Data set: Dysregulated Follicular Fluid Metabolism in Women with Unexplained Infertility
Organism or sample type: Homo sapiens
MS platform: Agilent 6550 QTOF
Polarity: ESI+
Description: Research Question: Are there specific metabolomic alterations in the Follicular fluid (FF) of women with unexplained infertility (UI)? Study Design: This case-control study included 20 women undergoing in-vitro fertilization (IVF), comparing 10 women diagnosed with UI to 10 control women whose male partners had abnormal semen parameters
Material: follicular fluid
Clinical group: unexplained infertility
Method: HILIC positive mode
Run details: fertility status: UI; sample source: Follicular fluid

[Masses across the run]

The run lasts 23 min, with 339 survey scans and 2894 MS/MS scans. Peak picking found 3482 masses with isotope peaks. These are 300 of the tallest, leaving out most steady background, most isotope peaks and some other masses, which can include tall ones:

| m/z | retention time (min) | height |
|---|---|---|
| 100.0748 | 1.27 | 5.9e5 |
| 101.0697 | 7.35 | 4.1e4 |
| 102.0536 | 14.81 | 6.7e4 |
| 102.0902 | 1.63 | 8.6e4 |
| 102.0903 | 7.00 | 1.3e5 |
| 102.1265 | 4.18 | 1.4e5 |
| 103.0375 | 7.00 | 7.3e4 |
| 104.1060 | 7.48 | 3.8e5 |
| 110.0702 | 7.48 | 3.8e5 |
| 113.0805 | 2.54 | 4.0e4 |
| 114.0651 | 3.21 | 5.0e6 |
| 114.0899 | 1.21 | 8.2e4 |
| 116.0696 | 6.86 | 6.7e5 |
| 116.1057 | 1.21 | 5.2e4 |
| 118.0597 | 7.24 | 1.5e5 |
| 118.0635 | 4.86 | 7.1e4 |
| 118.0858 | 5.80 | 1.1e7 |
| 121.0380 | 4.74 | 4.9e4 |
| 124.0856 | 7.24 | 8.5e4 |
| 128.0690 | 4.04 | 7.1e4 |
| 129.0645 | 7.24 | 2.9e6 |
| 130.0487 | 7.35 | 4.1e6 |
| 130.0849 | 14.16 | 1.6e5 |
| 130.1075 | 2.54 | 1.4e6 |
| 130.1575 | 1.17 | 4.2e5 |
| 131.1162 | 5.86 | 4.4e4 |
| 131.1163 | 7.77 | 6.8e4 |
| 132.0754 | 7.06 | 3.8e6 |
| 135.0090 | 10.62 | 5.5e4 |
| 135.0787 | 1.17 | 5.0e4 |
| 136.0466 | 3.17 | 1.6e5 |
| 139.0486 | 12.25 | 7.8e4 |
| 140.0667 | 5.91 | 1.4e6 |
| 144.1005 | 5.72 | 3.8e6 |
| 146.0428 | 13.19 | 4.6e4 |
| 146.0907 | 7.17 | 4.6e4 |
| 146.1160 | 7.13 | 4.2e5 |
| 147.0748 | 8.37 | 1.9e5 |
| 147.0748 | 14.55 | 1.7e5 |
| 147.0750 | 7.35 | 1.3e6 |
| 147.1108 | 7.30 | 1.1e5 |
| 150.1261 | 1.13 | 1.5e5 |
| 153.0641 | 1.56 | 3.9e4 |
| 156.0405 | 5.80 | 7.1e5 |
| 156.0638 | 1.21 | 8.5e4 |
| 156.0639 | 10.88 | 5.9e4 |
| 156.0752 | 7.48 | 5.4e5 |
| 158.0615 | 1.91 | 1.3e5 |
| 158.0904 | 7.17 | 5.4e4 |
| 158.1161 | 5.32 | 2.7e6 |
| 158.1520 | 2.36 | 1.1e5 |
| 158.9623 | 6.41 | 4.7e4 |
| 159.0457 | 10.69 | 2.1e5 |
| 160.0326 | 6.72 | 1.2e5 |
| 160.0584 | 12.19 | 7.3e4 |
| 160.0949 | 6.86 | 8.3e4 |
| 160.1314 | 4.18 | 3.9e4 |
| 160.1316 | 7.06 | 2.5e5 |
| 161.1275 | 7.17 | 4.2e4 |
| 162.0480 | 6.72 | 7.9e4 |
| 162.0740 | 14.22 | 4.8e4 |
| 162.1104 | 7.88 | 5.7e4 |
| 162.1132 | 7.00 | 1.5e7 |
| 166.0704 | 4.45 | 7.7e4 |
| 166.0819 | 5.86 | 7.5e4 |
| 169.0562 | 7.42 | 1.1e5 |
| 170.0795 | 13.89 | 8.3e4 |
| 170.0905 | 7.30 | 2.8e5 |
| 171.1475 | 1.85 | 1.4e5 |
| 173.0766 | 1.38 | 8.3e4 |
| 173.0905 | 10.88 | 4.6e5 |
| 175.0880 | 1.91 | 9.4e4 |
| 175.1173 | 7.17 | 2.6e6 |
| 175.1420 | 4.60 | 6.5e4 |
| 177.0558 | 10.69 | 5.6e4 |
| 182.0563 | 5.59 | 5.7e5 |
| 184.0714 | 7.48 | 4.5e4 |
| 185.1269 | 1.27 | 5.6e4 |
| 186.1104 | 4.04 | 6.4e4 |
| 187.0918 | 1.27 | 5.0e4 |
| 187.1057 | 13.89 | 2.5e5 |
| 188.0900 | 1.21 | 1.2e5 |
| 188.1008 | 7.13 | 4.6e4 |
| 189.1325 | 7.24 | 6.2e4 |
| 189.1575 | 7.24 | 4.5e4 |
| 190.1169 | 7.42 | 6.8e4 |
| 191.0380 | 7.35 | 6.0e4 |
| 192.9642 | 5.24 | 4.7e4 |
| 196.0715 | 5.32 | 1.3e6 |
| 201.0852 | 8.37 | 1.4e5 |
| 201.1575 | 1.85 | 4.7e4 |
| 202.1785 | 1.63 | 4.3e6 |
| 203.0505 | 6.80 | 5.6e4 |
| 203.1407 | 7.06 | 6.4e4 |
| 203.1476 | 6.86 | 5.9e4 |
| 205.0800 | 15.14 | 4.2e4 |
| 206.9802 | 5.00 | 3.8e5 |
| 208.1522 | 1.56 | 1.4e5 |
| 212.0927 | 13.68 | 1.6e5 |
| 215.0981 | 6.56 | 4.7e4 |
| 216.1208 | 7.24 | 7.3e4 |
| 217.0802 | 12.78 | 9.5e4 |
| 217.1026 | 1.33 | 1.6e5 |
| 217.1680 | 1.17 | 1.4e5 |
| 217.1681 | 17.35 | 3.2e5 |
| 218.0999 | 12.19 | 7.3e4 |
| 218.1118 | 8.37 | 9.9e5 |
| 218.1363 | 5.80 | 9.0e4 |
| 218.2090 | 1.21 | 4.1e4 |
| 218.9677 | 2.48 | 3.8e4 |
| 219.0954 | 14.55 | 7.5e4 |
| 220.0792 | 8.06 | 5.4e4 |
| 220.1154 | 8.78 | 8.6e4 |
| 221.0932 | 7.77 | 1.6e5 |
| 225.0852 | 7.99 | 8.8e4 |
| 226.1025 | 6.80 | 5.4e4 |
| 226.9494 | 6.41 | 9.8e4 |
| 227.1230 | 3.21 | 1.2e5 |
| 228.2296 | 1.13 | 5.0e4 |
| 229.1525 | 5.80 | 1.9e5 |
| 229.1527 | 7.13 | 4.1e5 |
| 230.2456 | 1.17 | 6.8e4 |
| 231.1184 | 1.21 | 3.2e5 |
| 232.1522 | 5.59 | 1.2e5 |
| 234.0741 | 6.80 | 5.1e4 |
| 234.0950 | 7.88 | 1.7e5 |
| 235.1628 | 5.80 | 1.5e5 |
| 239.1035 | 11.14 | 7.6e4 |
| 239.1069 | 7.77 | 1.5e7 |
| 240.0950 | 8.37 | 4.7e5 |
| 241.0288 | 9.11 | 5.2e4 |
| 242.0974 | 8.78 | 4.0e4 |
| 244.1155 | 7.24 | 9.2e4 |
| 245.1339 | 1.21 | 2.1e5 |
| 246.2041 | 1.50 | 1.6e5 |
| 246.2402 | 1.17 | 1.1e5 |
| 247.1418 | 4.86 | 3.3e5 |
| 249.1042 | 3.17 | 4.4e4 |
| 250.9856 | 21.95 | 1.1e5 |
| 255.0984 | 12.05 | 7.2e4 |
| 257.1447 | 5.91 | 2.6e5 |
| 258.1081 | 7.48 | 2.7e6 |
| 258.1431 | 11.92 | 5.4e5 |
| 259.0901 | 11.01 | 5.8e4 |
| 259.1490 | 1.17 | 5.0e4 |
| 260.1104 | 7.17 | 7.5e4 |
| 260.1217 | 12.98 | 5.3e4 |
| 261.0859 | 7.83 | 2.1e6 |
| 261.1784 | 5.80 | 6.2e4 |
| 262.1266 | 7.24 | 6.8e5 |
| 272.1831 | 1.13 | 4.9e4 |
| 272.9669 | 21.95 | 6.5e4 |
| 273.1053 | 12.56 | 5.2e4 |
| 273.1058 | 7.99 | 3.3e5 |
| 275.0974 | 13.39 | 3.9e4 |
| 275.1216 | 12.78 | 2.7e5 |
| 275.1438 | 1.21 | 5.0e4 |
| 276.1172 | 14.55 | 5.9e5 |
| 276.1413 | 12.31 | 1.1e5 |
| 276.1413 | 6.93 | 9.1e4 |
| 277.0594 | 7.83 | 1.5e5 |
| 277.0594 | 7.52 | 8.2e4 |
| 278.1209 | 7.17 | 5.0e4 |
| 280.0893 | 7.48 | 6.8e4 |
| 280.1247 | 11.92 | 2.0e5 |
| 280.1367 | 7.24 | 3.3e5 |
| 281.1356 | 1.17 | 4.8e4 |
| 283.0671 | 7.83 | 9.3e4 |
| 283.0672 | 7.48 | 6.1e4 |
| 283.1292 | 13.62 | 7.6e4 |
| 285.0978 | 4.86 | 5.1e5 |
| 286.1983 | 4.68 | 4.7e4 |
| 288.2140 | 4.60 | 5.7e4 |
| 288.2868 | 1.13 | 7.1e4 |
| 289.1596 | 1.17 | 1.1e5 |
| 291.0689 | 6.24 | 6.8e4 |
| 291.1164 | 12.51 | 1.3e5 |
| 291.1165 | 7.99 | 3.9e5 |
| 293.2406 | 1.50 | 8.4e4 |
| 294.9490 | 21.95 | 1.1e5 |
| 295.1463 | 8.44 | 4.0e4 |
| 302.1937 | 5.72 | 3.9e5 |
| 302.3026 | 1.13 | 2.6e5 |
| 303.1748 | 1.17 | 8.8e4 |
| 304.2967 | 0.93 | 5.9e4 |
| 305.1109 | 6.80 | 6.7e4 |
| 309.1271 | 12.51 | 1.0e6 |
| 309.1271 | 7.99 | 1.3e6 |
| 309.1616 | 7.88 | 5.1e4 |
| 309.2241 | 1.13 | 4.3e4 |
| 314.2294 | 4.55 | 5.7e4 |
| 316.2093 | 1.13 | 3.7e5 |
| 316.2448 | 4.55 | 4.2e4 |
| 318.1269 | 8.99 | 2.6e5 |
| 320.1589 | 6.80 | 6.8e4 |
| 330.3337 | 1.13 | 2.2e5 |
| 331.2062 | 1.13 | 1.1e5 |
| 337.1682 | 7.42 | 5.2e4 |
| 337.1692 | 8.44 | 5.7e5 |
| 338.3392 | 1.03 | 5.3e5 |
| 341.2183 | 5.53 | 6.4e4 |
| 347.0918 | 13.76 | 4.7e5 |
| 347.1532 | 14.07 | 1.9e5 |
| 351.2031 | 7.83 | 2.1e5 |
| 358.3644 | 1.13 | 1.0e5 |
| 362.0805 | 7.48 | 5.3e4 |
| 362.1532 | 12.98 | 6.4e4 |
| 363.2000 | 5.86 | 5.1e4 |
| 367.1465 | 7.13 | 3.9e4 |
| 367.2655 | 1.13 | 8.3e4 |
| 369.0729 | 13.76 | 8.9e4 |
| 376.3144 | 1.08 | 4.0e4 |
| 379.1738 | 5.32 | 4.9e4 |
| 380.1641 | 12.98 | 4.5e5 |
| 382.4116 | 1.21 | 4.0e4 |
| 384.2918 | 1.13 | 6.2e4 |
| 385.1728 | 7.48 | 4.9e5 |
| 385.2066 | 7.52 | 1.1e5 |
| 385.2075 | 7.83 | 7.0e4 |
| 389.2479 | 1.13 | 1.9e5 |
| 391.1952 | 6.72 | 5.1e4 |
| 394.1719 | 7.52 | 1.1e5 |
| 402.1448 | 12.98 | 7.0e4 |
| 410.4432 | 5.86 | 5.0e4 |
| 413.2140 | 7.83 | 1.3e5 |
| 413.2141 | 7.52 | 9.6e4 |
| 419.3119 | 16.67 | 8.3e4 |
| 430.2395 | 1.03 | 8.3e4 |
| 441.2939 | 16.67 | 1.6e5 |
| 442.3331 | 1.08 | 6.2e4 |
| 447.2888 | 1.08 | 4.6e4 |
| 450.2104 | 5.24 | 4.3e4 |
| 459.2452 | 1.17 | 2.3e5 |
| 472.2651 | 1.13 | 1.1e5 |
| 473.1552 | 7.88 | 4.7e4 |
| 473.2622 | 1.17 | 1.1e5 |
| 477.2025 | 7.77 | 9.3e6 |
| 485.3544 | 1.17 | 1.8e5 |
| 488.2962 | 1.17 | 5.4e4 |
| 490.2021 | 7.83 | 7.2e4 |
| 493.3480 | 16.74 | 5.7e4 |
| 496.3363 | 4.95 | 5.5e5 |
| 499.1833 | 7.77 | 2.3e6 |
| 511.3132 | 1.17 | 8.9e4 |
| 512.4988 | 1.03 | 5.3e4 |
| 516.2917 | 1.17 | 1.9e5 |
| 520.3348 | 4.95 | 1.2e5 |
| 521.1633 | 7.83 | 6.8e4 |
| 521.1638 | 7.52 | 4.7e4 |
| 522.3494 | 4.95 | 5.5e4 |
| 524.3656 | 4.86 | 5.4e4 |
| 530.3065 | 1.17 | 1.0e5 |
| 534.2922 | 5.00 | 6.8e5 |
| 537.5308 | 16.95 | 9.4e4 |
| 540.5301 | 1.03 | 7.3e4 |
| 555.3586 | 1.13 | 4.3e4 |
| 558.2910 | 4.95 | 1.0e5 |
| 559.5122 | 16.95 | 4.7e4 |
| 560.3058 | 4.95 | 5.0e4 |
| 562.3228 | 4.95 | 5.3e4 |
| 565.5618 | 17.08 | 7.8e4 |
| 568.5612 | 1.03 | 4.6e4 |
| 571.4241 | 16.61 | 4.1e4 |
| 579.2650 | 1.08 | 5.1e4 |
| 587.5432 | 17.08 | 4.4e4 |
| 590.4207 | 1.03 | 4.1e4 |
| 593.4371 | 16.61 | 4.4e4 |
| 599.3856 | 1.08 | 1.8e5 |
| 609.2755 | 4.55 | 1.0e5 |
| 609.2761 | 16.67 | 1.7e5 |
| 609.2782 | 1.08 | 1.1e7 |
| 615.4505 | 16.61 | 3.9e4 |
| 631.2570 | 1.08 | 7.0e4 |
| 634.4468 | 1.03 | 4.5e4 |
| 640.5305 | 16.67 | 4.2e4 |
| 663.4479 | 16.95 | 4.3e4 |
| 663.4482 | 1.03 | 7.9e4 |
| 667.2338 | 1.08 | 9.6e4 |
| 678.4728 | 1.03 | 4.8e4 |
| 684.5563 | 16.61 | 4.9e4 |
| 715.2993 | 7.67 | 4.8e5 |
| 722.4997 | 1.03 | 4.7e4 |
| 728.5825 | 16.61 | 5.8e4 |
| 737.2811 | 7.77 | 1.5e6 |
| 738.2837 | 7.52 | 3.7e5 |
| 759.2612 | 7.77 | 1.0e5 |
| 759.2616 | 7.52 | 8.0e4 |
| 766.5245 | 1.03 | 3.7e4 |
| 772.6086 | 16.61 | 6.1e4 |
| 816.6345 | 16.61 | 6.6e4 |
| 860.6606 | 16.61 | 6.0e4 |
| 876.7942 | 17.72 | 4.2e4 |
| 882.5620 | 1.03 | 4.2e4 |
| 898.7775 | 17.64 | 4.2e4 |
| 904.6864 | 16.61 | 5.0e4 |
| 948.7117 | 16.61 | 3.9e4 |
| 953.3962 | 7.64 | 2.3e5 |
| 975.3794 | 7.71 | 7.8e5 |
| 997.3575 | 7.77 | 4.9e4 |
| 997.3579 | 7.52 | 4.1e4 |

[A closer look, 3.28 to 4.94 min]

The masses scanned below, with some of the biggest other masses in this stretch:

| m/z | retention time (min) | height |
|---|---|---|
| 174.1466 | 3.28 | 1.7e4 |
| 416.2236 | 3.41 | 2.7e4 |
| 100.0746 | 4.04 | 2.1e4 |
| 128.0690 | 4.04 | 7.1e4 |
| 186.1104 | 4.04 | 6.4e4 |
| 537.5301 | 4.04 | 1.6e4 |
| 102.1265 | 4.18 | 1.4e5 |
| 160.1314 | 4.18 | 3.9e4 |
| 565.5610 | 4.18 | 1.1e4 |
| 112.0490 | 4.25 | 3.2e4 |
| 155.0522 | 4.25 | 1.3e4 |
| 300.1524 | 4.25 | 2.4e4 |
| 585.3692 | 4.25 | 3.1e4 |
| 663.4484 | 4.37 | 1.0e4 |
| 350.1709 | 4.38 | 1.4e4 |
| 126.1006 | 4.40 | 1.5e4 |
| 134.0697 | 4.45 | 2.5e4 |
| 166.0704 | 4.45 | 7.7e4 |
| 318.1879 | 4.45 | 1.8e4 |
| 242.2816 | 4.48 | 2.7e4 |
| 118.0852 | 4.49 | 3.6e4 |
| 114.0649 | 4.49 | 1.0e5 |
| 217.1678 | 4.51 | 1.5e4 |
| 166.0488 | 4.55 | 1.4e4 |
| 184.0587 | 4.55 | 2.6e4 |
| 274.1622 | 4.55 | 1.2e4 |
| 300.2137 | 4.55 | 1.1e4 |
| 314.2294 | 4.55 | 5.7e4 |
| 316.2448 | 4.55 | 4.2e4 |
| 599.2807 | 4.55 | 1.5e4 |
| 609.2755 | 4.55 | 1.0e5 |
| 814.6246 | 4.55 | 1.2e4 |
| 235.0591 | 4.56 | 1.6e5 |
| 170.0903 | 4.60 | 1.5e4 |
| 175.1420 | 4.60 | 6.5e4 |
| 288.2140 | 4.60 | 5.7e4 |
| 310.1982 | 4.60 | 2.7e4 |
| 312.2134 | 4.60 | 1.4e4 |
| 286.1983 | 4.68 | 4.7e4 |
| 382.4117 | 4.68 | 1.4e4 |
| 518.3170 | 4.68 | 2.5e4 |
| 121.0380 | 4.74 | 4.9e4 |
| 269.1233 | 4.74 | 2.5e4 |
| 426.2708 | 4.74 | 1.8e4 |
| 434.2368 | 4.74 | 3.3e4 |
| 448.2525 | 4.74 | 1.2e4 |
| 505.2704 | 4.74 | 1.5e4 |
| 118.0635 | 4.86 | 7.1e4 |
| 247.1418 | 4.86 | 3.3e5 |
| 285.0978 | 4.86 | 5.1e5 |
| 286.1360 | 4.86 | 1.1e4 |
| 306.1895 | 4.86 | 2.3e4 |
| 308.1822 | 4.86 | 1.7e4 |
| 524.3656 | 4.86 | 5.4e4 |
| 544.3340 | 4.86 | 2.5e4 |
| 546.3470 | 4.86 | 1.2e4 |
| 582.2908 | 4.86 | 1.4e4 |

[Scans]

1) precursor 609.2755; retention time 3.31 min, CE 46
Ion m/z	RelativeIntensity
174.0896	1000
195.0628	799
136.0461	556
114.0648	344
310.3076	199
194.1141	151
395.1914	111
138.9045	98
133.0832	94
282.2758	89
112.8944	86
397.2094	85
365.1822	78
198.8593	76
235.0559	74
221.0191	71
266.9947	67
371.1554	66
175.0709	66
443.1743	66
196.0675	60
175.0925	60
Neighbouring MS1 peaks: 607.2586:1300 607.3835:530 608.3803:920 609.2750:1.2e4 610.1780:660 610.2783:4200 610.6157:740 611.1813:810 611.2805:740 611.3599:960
Likely Reserpine, COC(=O)C1C2CC3c4[nH]c5cc(OC)ccc5c4CCN3CC2CC(OC(=O)c2cc(OC)c(OC)c(OC)c2)C1OC (C33H40N2O9, [M+H]+).
Peak assignments: 397.2094 C23H29N2O4+; 395.1914 C23H27N2O4+; 371.1554 C20H23N2O5+; 365.1822 C22H25N2O3+; 195.0628 C10H11O4+ (*C(=O)c1cc(OC)c(OC)c(OC)c1); 175.0709 C6H11N2O4+; 174.0896 C11H12NO+
Chance of each structure for C33H40N2O9 [M+H]+: Reserpine, COC(=O)C1C2CC3c4[nH]c5cc(OC)ccc5c4CCN3CC2CC(OC(=O)c2cc(OC)c(OC)c(OC)c2)C1OC 0.72; Methoserpidine, COC(=O)C1C2CC3c4[nH]c5ccc(OC)cc5c4CCN3CC2CC(OC(=O)c2cc(OC)c(OC)c(OC)c2)C1OC 0.20; something else 0.08

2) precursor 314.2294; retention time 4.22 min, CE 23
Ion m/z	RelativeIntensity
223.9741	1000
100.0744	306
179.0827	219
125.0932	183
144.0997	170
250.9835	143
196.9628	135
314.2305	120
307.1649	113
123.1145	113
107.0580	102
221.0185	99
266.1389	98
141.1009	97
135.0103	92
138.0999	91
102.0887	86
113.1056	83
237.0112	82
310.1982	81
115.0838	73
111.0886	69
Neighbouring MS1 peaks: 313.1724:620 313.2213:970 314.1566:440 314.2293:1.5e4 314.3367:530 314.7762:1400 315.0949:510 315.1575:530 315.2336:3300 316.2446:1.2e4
The ion is C17H32NO4+. A better scan would help confirm this. Much of the strong signal is not assigned to this ion.

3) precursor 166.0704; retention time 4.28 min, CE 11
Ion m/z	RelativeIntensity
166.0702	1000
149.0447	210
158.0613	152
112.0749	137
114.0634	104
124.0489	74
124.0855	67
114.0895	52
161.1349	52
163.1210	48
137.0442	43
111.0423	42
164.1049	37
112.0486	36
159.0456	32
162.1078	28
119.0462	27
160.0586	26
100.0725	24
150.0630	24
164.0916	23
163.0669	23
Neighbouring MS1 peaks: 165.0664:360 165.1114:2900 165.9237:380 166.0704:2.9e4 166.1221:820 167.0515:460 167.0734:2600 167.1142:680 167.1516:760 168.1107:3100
Ion formula probably C6H8N5O+. A better scan would help confirm this.

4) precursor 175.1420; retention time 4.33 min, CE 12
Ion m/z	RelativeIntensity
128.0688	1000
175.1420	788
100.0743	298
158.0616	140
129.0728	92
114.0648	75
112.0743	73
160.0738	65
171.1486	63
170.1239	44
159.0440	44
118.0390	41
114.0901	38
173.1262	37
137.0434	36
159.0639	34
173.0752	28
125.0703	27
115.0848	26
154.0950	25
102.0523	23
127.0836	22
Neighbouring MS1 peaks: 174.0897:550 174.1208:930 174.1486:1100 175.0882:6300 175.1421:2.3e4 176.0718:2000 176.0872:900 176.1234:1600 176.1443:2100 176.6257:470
Unassigned.

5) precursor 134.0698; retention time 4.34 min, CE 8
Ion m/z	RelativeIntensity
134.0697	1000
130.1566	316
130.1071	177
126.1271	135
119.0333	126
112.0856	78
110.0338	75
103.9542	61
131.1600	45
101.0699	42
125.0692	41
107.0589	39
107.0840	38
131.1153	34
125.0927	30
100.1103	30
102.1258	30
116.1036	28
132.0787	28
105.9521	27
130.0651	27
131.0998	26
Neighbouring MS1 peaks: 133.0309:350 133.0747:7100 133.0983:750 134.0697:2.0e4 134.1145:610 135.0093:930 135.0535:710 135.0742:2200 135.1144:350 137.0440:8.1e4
Neutral losses: HCN to 107.0589. By mass alone: 107.0589 C6H7N2+.

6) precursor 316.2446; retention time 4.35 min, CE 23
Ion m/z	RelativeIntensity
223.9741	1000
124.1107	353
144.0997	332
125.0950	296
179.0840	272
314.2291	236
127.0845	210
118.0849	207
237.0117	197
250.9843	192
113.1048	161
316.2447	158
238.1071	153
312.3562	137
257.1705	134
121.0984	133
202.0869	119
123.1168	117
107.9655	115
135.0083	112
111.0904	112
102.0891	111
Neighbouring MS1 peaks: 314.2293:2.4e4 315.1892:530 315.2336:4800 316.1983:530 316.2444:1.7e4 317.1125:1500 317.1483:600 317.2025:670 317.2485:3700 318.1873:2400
Ion formula probably C17H34NO4+. A better scan would help confirm this. Much of the strong signal is not assigned to this ion.

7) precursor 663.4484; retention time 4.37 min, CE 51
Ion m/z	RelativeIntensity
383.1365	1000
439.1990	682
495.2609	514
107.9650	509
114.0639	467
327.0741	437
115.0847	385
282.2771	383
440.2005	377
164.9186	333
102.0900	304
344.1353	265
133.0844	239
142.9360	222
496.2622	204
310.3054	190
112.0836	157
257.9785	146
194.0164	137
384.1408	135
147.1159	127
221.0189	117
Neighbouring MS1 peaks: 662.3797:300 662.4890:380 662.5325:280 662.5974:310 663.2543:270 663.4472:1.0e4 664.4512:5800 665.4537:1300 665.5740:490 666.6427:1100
The ion is C42H64O4P+. Much of the strong signal is not assigned to this ion.

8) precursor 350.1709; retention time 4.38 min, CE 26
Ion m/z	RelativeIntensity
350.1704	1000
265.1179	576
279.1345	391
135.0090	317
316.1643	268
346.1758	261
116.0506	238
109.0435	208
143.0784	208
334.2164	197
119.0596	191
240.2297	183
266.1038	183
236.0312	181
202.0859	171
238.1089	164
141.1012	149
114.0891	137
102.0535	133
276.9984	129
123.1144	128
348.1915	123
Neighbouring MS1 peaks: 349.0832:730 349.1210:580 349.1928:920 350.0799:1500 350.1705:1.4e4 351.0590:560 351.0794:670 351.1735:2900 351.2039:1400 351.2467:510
By mass alone: 141.1012 C7H13N2O+, 119.0596 C7H7N2+, 102.0535 C4H8NO2+.

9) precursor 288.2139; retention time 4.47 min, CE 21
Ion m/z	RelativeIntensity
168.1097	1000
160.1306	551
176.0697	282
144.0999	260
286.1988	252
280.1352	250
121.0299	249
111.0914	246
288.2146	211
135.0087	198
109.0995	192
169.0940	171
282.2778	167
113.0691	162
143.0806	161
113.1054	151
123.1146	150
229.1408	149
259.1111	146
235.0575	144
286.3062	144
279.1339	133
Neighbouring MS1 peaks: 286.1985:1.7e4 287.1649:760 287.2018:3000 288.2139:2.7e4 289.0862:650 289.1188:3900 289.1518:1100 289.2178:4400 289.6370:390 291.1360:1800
Ion formula probably C15H30NO4+. A better scan would help confirm this. Much of the strong signal is not assigned to this ion.

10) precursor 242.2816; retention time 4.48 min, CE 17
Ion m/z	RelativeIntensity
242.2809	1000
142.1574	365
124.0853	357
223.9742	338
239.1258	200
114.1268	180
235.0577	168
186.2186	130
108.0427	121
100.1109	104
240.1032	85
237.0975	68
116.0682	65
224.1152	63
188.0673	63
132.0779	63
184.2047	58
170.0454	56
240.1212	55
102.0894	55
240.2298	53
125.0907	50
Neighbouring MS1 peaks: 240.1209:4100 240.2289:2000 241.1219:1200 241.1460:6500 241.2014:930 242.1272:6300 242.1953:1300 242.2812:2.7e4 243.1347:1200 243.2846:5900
Ion formula probably C16H36N+.

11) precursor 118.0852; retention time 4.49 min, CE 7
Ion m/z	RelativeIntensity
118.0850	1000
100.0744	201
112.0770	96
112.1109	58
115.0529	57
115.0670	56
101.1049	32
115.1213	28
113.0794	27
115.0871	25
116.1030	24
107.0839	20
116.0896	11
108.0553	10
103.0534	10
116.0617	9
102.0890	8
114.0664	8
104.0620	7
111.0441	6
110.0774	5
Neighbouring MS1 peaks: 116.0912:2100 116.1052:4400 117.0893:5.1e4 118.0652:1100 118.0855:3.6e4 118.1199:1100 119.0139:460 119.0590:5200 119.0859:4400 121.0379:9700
The ion is C5H12NO2+.

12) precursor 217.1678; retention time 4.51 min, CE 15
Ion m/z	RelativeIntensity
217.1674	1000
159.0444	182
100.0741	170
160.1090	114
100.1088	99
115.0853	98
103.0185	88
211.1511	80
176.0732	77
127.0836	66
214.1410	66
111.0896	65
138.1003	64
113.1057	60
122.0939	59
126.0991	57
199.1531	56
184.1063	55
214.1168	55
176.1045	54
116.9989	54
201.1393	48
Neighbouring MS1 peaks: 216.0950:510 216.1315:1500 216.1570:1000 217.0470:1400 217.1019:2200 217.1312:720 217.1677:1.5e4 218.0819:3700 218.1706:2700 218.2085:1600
By mass alone: 113.1057 C6H13N2+.

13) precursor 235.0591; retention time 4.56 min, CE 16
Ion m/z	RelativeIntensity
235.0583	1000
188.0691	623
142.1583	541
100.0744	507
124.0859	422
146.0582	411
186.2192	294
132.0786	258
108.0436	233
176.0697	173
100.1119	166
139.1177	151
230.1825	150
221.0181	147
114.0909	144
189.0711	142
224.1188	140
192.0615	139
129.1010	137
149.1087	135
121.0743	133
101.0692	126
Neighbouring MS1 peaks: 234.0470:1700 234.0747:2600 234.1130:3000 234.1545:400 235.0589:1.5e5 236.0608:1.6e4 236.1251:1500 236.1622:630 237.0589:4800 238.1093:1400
By mass alone: 101.0692 C4H9N2O+.

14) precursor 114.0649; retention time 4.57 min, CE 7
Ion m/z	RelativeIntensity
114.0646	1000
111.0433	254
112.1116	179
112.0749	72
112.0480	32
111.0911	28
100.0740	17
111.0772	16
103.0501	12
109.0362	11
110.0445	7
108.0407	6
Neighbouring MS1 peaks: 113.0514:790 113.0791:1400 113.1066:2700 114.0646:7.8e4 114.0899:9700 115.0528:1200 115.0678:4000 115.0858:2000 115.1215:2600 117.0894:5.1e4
Not annotated.

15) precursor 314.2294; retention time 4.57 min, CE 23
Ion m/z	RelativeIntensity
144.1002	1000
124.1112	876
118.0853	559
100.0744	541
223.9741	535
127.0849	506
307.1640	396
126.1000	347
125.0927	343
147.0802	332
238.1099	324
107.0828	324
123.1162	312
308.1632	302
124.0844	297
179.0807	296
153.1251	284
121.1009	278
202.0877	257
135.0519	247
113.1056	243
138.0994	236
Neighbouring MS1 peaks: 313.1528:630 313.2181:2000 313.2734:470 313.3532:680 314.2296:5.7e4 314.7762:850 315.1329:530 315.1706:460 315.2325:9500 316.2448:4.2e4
By mass alone: 118.0853 C5H12NO2+, 113.1056 C6H13N2+. Candidate ion formulas, none certain: C17H32NO4+ 0.30.

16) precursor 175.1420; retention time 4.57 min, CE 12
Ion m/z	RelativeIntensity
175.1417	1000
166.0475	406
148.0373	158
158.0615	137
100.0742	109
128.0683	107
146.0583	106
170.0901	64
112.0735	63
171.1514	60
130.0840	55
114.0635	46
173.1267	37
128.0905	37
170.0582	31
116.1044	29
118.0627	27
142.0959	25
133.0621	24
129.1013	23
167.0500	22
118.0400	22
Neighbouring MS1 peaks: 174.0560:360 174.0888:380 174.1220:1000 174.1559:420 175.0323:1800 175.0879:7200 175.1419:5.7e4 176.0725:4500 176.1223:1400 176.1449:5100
Neutral losses: C2H7N to 130.0840. By mass alone: 129.1013 C6H13N2O+.

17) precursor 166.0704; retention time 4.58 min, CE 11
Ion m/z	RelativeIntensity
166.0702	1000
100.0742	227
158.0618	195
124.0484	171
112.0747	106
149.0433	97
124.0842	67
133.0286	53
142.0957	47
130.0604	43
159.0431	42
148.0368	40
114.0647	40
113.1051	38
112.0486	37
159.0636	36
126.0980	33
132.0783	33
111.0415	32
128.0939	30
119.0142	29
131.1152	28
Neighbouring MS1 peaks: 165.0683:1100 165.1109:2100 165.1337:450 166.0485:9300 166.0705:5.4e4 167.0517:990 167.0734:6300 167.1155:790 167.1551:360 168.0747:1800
Ion formula probably C6H8N5O+. A better scan would help confirm this.

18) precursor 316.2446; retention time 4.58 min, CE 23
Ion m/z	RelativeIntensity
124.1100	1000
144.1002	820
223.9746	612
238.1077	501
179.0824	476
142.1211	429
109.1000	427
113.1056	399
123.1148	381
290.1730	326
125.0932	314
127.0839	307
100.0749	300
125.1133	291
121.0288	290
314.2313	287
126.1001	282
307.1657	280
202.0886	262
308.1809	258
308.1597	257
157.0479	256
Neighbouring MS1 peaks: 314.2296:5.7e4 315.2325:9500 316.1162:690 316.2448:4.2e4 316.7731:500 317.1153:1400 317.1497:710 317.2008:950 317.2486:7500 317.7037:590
Ion formula probably C17H34NO4+. A better scan would help confirm this. Much of the strong signal is not assigned to this ion.

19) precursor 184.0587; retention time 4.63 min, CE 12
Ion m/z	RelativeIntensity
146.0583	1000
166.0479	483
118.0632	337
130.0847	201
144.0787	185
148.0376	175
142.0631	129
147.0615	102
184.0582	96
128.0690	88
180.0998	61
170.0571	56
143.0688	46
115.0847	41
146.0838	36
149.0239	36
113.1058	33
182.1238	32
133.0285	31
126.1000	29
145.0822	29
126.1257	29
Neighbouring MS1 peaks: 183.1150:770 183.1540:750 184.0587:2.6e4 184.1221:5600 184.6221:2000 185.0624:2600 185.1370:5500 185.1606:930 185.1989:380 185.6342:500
Neutral losses: H2O to 166.0479, 2 H2O to 148.0376. By mass alone: 118.0632 C8H8N+.

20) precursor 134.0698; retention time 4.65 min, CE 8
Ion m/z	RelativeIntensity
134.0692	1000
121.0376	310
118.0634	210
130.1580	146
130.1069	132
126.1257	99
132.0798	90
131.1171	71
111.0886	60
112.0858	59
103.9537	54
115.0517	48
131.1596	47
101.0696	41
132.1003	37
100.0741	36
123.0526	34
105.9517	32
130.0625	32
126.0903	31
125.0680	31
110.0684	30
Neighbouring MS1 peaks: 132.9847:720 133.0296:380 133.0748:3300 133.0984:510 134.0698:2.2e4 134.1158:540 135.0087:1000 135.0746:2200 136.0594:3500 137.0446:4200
Unknown.

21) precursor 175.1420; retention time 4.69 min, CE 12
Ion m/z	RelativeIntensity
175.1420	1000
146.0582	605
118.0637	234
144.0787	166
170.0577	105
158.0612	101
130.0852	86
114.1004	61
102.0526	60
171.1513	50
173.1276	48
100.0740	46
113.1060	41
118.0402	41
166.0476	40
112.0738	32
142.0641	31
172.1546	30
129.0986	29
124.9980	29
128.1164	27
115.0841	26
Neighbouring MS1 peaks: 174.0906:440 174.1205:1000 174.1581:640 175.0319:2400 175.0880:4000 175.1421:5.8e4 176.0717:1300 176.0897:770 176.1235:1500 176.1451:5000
Neutral losses: C2H7N to 130.0852. By mass alone: 113.1060 C6H13N2+.

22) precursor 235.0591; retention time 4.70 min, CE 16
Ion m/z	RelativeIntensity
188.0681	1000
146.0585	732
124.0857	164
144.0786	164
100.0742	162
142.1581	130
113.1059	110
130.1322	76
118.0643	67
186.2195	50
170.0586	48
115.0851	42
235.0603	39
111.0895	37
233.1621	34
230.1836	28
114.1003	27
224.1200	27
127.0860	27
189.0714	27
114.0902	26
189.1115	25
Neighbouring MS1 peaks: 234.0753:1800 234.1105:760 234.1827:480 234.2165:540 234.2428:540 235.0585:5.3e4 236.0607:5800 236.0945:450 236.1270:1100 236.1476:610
By mass alone: 124.0857 C6H10N3+.

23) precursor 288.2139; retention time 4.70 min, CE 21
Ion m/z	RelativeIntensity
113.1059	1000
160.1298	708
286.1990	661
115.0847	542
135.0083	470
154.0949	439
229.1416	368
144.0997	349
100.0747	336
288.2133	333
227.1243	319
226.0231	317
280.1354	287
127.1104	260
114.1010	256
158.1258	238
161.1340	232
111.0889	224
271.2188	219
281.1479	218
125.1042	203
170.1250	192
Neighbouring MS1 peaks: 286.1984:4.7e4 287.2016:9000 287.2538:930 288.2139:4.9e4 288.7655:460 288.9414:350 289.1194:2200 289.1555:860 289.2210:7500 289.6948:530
Ion formula probably C15H30NO4+. A better scan would help confirm this. Much of the strong signal is not assigned to this ion.

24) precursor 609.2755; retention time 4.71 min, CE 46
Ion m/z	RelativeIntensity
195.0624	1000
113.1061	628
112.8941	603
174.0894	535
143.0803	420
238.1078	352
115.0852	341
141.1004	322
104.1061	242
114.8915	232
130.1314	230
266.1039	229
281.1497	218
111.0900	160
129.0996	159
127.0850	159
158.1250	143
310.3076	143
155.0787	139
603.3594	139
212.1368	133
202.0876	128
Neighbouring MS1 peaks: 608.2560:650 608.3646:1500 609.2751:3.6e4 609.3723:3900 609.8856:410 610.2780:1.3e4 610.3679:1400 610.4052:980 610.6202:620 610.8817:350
Tentatively Reserpine, COC(=O)C1C2CC3c4[nH]c5cc(OC)ccc5c4CCN3CC2CC(OC(=O)c2cc(OC)c(OC)c(OC)c2)C1OC (C33H40N2O9, [M+H]+).
Peak assignments: 281.1497 C19H21O2+; 266.1039 C16H14N2O2+•; 238.1078 C15H14N2O+•; 195.0624 C10H11O4+; 174.0894 C11H12NO+; 143.0803 C6H11N2O2+; 141.1004 C7H13N2O+; 127.0850 C6H11N2O+; 115.0852 C5H11N2O+; 113.1061 C6H13N2+; 111.0900 C6H11N2+; 104.1061 C5H14NO+
Chance of each structure for C33H40N2O9 [M+H]+: Reserpine, COC(=O)C1C2CC3c4[nH]c5cc(OC)ccc5c4CCN3CC2CC(OC(=O)c2cc(OC)c(OC)c(OC)c2)C1OC 0.61; Methoserpidine, COC(=O)C1C2CC3c4[nH]c5ccc(OC)cc5c4CCN3CC2CC(OC(=O)c2cc(OC)c(OC)c(OC)c2)C1OC 0.18; something else 0.21

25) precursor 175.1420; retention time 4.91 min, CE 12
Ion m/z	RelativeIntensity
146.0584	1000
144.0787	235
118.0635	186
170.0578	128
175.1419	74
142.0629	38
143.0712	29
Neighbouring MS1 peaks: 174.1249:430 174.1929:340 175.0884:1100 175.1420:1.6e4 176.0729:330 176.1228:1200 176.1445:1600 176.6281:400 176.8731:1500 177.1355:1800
Ion formula probably C8H19N2O2+. This ion alone may not settle the call. Much of the strong signal is not assigned to this ion.

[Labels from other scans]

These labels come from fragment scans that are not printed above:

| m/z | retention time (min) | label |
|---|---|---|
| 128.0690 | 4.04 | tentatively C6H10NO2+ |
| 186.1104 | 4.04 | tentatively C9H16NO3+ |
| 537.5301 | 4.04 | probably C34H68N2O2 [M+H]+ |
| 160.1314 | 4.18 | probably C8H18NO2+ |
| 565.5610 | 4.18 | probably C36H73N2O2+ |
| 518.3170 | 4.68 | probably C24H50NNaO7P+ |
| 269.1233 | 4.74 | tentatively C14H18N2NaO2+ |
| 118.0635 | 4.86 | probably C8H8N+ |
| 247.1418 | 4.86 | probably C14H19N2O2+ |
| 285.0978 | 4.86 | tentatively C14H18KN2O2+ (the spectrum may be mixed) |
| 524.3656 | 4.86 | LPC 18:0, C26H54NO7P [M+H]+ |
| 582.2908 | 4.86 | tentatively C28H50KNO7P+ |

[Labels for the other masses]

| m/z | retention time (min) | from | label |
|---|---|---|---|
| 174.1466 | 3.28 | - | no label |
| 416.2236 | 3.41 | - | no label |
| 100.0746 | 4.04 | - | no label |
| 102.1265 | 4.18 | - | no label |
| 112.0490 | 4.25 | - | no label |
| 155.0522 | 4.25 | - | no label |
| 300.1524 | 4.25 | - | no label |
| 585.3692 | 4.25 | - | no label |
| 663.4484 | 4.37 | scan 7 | probably C42H64O4P+ (the spectrum may be mixed) |
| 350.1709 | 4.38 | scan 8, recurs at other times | no label (perhaps background, or a peak's tail) |
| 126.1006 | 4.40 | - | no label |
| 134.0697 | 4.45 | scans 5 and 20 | no label |
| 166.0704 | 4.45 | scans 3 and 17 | tentatively C6H8N5O+ |
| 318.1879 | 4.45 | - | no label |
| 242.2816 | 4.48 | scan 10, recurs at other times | tentatively C16H36N+ (perhaps background, or a peak's tail) |
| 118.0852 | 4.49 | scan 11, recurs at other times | probably C5H12NO2+ (perhaps background, or a peak's tail) |
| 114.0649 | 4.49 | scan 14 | no label |
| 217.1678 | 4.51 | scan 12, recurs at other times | no label (perhaps background, or a peak's tail) |
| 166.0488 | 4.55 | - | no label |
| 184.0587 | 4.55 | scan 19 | no label |
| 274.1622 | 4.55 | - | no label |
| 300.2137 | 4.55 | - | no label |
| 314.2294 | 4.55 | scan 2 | probably C17H32NO4+ (the spectrum may be mixed) |
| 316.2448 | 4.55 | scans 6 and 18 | tentatively C17H34NO4+ (the spectrum may be mixed) |
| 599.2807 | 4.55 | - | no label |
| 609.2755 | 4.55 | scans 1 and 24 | likely Reserpine, C33H40N2O9 [M+H]+, often an added standard |
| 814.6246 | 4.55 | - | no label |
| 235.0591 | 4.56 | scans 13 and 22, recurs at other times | no label (perhaps background, or a peak's tail) |
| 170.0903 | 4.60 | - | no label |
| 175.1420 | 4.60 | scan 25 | tentatively C8H19N2O2+ (the spectrum may be mixed) |
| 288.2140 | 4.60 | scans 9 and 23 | tentatively C15H30NO4+ (the spectrum may be mixed) |
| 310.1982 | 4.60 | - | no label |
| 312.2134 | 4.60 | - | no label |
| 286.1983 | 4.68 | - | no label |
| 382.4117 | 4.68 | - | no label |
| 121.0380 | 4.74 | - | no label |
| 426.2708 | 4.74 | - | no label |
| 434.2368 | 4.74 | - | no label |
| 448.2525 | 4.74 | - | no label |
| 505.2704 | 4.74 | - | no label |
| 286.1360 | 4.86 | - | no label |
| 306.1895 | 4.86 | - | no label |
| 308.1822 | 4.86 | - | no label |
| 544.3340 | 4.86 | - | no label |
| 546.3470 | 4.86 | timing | probably [M+Na]+ of the molecule that gives 524.3656 (LPC 18:0) |

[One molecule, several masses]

- At 4.86 min, 2 masses probably come from one molecule, LPC 18:0 (C26H54NO7P): 524.3656 [M+H]+ and 546.3470 [M+Na]+.